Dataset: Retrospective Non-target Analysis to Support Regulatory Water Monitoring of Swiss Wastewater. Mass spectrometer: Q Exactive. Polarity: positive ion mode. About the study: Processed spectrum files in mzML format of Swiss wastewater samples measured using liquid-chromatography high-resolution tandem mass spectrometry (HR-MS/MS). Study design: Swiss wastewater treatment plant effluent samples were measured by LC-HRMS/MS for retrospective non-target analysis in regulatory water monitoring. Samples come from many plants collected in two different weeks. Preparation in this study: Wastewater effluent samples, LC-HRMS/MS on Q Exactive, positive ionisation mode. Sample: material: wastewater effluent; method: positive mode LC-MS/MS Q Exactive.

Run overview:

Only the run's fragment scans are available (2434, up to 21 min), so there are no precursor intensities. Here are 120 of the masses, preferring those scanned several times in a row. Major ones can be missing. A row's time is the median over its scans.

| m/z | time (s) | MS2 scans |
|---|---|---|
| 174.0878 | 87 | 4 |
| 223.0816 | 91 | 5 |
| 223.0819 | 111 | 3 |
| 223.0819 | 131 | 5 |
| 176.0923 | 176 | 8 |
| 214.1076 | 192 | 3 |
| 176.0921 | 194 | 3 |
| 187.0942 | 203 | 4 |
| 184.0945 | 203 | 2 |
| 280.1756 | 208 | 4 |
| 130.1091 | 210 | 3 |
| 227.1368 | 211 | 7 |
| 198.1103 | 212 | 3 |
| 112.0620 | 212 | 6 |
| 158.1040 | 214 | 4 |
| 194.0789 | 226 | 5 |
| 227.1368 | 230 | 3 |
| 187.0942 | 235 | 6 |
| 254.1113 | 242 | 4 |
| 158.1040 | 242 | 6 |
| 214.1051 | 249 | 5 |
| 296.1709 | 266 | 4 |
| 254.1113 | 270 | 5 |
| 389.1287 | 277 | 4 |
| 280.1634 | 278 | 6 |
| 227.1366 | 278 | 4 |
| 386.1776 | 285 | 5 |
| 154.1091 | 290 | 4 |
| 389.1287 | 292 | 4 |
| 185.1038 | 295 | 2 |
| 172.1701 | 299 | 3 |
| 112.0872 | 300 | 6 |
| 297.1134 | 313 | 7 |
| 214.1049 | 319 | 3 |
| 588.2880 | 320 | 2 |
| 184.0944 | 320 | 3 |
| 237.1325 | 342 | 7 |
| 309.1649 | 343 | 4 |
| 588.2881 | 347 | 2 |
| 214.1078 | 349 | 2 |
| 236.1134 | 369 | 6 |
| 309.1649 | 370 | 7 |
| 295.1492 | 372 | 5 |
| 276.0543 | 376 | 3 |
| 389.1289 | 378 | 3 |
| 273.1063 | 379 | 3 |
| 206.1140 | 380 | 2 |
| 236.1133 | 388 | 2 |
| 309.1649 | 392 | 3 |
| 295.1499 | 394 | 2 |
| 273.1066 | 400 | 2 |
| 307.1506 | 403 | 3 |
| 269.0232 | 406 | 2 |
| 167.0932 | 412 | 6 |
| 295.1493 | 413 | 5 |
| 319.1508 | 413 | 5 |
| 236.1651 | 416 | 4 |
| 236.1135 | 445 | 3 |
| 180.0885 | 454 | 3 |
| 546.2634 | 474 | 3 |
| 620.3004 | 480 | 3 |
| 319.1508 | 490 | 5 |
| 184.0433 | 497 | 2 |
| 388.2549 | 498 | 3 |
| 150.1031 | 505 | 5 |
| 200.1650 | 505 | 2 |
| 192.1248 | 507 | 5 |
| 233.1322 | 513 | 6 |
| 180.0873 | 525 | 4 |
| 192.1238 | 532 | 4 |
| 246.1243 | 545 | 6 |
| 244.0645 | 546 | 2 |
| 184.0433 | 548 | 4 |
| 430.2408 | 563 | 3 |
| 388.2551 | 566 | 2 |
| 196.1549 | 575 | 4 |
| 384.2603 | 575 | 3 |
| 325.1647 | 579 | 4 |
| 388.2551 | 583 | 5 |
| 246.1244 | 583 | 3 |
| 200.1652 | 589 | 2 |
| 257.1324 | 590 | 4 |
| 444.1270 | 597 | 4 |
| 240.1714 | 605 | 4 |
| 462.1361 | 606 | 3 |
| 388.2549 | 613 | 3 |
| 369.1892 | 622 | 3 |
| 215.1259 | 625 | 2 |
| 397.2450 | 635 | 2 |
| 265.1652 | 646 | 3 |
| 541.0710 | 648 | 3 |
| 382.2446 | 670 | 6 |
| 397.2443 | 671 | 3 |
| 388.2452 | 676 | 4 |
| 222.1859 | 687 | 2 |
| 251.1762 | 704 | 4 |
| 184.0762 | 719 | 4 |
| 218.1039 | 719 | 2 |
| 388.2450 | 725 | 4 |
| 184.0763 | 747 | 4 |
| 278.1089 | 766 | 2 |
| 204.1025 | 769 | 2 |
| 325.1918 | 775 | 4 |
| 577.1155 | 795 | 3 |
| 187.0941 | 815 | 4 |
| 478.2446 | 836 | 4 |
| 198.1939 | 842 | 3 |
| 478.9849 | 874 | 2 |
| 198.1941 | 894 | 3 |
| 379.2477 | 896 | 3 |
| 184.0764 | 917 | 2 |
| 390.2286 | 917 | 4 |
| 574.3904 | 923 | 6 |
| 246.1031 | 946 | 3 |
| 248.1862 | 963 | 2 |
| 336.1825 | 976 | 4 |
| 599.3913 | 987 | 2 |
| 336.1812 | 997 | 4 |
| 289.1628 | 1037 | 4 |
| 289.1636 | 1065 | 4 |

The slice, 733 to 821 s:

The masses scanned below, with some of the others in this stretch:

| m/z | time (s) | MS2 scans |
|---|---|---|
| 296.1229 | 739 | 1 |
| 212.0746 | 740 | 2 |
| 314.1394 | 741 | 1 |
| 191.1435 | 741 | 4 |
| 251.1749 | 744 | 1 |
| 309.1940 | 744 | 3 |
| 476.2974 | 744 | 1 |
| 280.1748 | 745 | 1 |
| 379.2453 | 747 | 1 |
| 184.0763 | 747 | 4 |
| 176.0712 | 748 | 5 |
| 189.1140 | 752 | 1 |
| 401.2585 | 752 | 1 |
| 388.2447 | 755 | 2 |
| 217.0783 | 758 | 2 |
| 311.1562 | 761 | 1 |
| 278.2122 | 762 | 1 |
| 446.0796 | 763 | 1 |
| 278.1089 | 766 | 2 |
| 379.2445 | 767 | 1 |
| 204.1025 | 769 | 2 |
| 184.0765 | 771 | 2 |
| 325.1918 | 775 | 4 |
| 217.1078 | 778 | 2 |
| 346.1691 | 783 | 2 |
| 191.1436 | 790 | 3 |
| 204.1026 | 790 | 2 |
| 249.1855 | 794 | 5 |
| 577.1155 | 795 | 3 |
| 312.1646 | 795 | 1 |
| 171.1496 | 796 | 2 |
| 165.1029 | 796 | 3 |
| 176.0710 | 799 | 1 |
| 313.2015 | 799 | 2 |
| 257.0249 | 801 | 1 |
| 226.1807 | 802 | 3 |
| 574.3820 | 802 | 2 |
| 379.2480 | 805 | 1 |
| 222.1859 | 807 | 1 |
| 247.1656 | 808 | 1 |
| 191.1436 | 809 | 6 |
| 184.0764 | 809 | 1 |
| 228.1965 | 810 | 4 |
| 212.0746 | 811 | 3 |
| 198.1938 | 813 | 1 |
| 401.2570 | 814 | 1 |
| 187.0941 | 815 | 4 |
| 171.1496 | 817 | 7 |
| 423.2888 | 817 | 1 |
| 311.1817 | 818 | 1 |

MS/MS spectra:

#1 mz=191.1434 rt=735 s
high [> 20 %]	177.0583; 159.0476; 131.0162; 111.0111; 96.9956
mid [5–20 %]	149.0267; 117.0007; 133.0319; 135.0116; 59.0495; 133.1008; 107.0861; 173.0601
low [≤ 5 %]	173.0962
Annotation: Ion formula probably C13H19O+. Some main peaks are unassigned, so the spectrum may be mixed.

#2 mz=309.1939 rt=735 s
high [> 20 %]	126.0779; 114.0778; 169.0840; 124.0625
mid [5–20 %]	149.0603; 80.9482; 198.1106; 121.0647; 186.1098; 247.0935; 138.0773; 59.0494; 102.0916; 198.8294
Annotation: Small ions: 121.0647 C8H9O+, 102.0916 C5H12NO+, 59.0494 C3H7O+.

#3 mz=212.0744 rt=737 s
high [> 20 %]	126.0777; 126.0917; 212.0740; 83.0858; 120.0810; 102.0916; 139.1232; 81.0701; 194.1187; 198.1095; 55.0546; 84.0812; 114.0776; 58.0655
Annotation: Small ions: 120.0810 C8H10N+, 84.0812 C5H10N+, 83.0858 C6H11+, 81.0701 C6H9+, 58.0655 C3H8N+, 55.0546 C4H7+.

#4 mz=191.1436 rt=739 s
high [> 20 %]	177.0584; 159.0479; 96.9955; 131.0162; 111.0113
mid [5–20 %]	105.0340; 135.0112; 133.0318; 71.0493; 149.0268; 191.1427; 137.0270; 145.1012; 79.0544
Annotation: Ion formula probably C13H19O+. Some main peaks are unassigned, so the spectrum may be mixed.

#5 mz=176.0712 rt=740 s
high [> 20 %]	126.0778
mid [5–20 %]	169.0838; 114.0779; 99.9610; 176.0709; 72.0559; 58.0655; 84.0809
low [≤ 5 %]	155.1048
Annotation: Composition C10H10NO2+; not identified further. A better scan would help confirm this. Some main peaks are unassigned, so the spectrum may be mixed.

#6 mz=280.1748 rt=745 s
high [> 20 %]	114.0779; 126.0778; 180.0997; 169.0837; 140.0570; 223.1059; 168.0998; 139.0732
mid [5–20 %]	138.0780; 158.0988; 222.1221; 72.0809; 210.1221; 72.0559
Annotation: Small ions: 72.0809 C4H10N+, 72.0559 C2H6N3+.

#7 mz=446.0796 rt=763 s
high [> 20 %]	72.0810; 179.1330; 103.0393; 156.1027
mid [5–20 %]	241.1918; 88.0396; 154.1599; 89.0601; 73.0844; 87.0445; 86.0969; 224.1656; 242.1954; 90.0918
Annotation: Small ions: 156.1027 C8H14NO2+, 154.1599 C10H20N+, 103.0393 C4H7O3+, 90.0918 C4H12NO+, 89.0601 C4H9O2+, 88.0396 C3H6NO2+, 87.0445 C4H7O2+, 86.0969 C5H12N+, 72.0810 C4H10N+.

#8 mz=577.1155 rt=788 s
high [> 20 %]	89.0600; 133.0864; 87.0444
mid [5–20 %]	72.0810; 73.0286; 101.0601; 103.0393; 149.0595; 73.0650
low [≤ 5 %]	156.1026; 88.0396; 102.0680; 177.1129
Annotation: Small ions: 133.0864 C6H13O3+, 103.0393 C4H7O3+, 101.0601 C5H9O2+, 89.0600 C4H9O2+, 87.0444 C4H7O2+, 73.0650 C4H9O+, 73.0286 C3H5O2+, 72.0810 C4H10N+. Ranked ion formulas (unconfirmed): C21H25N2O17+ 0.12.

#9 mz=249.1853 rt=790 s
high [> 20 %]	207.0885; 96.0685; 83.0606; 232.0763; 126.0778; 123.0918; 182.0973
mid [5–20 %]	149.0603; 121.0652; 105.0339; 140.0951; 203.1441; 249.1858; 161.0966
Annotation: Ion formula probably C16H25O2+. The call may need more than this one scan. Some main peaks are unassigned, so the spectrum may be mixed.

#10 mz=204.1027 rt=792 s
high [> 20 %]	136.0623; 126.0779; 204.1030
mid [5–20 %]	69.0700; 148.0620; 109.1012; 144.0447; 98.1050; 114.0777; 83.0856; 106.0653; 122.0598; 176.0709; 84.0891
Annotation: Ion formula probably C12H14NO2+. A better scan would help confirm this. Some main peaks are unassigned, so the spectrum may be mixed.

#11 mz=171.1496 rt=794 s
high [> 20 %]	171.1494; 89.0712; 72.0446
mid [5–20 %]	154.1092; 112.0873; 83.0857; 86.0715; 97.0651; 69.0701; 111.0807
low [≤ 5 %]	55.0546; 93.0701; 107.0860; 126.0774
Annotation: Likely formula C9H18N2O ([M+H]+, ion C9H19N2O+). Estimated probability 0.97.
Peak formulas, by exact mass:
- 171.1494 precursor
- 111.0807 C7H11O+ (C2H8N2 lost)
- 107.0860 C8H11+
- 97.0651 C6H9O+ (C3H10N2 lost)
- 93.0701 C7H9+
- 89.0712 C3H9N2O+ (C6H10 lost)
- 83.0857 C6H11+ (C3H8N2O lost)
- 72.0446 C3H6NO+ (C6H13N lost)
- 69.0701 C5H9+
- 55.0546 C4H7+

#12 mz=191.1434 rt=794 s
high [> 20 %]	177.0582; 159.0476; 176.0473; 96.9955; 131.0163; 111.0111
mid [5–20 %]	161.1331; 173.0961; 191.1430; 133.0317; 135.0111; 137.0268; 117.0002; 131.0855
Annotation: Ion formula probably C13H19O+. Some main peaks are unassigned, so the spectrum may be mixed.

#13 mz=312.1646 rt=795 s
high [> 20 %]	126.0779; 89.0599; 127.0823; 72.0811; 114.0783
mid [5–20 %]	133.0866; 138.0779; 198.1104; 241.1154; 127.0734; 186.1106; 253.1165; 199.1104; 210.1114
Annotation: Small ions: 133.0866 C6H13O3+, 89.0599 C4H9O2+, 72.0811 C4H10N+.

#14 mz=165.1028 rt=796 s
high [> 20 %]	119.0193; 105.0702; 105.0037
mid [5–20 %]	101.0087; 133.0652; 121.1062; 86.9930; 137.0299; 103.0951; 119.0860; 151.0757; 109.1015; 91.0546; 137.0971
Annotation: Ion formula probably C9H13N2O+. The call may need more than this one scan.

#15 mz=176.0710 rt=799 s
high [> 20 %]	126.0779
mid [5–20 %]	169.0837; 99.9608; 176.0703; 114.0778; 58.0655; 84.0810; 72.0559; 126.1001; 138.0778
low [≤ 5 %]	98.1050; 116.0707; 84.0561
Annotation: Ion formula probably C10H10NO2+. The call may need more than this one scan. Some main peaks are unassigned, so the spectrum may be mixed.

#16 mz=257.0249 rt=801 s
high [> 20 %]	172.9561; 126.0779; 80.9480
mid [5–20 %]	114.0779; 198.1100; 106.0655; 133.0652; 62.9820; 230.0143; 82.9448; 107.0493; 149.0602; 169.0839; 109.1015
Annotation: Small ions: 106.0655 C7H8N+.

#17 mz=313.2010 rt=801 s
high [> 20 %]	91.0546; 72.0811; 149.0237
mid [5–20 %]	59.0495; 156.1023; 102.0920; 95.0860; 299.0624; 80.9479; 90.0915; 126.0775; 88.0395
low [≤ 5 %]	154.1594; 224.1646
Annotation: Small ions: 102.0920 C5H12NO+, 95.0860 C7H11+, 91.0546 C7H7+, 90.0915 C4H12NO+, 88.0395 C3H6NO2+, 72.0811 C4H10N+, 59.0495 C3H7O+.

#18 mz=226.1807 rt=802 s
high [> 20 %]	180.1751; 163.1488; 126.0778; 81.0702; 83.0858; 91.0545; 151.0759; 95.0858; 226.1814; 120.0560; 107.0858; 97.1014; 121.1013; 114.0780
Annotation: Likely formula C13H23NO2 ([M+H]+, ion C13H24NO2+). Estimated probability 0.83.
Peak formulas, by exact mass:
- 226.1814 precursor
- 180.1751 C12H22N+ (CH2O2 lost)
- 163.1488 C12H19+ (CH5NO2 lost)
- 121.1013 C9H13+
- 107.0858 C8H11+
- 97.1014 C7H13+
- 95.0858 C7H11+
- 91.0545 C7H7+
- 83.0858 C6H11+
- 81.0702 C6H9+
Chance of each structure for C13H23NO2 [M+H]+:
- 0.42 12-cyanododecanoic acid, N#CCCCCCCCCCCCC(=O)O
- 0.03 12-isocyanododecanoic acid, [C-]#[N+]CCCCCCCCCCCC(=O)O
- 0.55 other

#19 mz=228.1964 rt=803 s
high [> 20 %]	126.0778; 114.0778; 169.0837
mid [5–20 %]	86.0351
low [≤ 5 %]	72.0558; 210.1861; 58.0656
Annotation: Ion formula probably C13H26NO2+. A better scan would help confirm this. Some main peaks are unassigned, so the spectrum may be mixed.

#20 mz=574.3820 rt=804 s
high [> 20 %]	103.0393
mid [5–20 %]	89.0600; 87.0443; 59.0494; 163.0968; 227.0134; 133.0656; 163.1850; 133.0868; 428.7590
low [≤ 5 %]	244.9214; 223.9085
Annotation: Likely formula C26H52O12 ([M+NH4]+, ion C26H56NO12+). Estimated probability 0.94. Likely class: Carboxylic acids and derivatives.
Peak formulas, by exact mass:
- 163.0968 C7H15O4+
- 133.0868 C6H13O3+
- 133.0656 C9H9O+
- 103.0393 C4H7O3+
- 89.0600 C4H9O2+
- 87.0443 C4H7O2+
- 59.0494 C3H7O+

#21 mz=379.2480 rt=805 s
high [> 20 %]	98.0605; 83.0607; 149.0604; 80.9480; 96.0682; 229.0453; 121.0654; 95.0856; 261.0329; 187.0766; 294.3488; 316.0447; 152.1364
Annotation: Small ions: 121.0654 C8H9O+, 98.0605 C5H8NO+, 95.0856 C7H11+, 83.0607 C4H7N2+.

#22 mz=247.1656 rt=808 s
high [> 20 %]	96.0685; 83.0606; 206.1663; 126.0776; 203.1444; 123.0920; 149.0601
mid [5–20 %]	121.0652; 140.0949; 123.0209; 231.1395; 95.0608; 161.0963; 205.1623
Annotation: Small ions: 83.0606 C4H7N2+.

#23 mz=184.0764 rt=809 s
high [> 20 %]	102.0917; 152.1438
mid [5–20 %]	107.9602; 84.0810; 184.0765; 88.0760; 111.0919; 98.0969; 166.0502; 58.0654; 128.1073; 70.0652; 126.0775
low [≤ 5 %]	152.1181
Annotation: Small ions: 111.0919 C6H11N2+, 88.0760 C4H10NO+, 58.0654 C3H8N+.

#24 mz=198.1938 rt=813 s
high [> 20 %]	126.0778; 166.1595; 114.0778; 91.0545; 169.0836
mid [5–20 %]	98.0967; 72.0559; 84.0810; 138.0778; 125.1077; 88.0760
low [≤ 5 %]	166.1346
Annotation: Unknown.

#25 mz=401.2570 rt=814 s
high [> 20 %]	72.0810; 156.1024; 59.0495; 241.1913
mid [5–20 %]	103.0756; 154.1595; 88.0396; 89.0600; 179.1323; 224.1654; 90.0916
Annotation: Small ions: 156.1024 C8H14NO2+, 154.1595 C10H20N+, 103.0756 C5H11O2+, 90.0916 C4H12NO+, 89.0600 C4H9O2+, 88.0396 C3H6NO2+, 72.0810 C4H10N+, 59.0495 C3H7O+.

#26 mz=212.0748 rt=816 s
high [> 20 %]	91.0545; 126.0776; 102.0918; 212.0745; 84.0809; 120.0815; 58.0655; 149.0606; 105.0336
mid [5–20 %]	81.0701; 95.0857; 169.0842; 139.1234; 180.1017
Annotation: Ion formula probably C10H14NO2S+. Estimated probability 0.63.
Peak formulas, by exact mass:
- 212.0745 precursor
- 180.1017 C10H14NO2+ (S lost)
- 149.0606 C9H9O2+ (CH5NS lost)
- 120.0815 C8H10N+ (C2H4O2S lost)
- 105.0336 C7H5O+
- 95.0857 C7H11+
- 91.0545 C7H7+
- 84.0809 C5H10N+
- 81.0701 C6H9+
- 58.0655 C3H8N+

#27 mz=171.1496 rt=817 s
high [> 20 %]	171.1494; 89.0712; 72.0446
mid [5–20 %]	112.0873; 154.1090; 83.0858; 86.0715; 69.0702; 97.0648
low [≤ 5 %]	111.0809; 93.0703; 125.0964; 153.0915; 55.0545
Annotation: Likely formula C9H18N2O ([M+H]+, ion C9H19N2O+). Estimated probability 0.98.
Peak formulas, by exact mass:
- 171.1494 precursor
- 125.0964 C8H13O+ (CH6N2 lost)
- 111.0809 C7H11O+ (C2H8N2 lost)
- 97.0648 C6H9O+ (C3H10N2 lost)
- 93.0703 C7H9+
- 89.0712 C3H9N2O+ (C6H10 lost)
- 83.0858 C6H11+ (C3H8N2O lost)
- 72.0446 C3H6NO+ (C6H13N lost)
- 69.0702 C5H9+
- 55.0545 C4H7+

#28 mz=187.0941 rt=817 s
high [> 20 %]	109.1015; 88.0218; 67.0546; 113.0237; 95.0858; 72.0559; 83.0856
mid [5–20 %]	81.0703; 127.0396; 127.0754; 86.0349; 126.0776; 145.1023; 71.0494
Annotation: Small ions: 127.0396 C6H7O3+, 113.0237 C5H5O3+, 72.0559 C2H6N3+.

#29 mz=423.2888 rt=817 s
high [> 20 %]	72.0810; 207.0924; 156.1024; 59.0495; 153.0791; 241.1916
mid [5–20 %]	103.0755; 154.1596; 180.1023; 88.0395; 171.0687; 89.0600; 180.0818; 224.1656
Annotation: Small ions: 156.1024 C8H14NO2+, 154.1596 C10H20N+, 103.0755 C5H11O2+, 89.0600 C4H9O2+, 88.0395 C3H6NO2+, 72.0810 C4H10N+, 59.0495 C3H7O+.

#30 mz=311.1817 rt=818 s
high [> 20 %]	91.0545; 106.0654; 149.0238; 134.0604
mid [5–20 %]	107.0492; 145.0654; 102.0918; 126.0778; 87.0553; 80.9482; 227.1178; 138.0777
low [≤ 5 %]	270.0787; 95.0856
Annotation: Small ions: 138.0777 C5H8N5+, 107.0492 C7H7O+, 106.0654 C7H8N+, 102.0918 C5H12NO+, 91.0545 C7H7+, 87.0553 C3H7N2O+.

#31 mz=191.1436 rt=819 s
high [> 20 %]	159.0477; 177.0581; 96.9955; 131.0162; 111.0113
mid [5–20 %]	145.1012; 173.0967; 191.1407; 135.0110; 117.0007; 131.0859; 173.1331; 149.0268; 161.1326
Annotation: Ion formula probably C13H19O+. Some main peaks are unassigned, so the spectrum may be mixed.

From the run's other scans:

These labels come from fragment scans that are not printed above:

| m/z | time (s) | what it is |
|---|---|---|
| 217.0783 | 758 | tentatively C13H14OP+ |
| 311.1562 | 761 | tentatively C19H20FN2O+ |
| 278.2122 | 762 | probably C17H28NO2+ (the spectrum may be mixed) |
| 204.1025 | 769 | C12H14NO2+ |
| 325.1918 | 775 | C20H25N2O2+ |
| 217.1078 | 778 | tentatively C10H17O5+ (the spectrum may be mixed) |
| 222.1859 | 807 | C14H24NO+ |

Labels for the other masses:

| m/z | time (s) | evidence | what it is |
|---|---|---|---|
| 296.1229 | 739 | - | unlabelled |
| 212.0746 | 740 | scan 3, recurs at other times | unlabelled (perhaps background, or a peak's tail) |
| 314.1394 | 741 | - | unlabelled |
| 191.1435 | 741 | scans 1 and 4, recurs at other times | tentatively C13H19O+ (the spectrum may be mixed) (perhaps background, or a peak's tail) |
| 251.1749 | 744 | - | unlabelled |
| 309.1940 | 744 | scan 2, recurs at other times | unlabelled (perhaps background, or a peak's tail) |
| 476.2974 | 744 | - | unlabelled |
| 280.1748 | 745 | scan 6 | unlabelled |
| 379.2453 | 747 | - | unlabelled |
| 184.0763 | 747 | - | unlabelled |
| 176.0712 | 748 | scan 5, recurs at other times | probably C10H10NO2+ (the spectrum may be mixed) (perhaps background, or a peak's tail) |
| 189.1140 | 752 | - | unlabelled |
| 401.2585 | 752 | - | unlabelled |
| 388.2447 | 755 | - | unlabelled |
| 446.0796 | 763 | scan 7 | unlabelled |
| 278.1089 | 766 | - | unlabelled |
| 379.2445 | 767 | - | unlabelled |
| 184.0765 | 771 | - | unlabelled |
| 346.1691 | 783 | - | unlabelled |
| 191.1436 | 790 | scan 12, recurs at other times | tentatively C13H19O+ (the spectrum may be mixed) (perhaps background, or a peak's tail) |
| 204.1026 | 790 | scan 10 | tentatively C12H14NO2+ (the spectrum may be mixed) |
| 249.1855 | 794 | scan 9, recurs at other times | tentatively C16H25O2+ (the spectrum may be mixed) (perhaps background, or a peak's tail) |
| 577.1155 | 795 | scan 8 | unlabelled |
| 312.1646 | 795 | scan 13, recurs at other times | unlabelled (perhaps background, or a peak's tail) |
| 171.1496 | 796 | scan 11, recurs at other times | probably C9H18N2O [M+H]+ (perhaps background, or a peak's tail) |
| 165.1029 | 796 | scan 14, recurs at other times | tentatively C9H13N2O+ (perhaps background, or a peak's tail) |
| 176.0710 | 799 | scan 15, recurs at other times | tentatively C10H10NO2+ (the spectrum may be mixed) (perhaps background, or a peak's tail) |
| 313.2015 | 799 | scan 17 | unlabelled |
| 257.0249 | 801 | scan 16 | unlabelled |
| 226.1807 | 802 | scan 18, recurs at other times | probably C13H23NO2 [M+H]+ (perhaps background, or a peak's tail) |
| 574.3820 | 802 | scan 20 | probably C26H52O12 [M+NH4]+ |
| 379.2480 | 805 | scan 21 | unlabelled |
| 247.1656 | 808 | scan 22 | unlabelled |
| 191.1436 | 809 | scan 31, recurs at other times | tentatively C13H19O+ (the spectrum may be mixed) (perhaps background, or a peak's tail) |
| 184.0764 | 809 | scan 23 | unlabelled |
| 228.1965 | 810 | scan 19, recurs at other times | tentatively C13H26NO2+ (the spectrum may be mixed) (perhaps background, or a peak's tail) |
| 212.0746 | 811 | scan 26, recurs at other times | tentatively C10H14NO2S+ (perhaps background, or a peak's tail) |
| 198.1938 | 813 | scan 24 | unlabelled |
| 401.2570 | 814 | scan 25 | unlabelled |
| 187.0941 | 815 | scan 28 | unlabelled |
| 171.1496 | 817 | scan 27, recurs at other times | probably C9H18N2O [M+H]+ (perhaps background, or a peak's tail) |
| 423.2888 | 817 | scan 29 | unlabelled |
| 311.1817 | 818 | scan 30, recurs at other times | unlabelled (perhaps background, or a peak's tail) |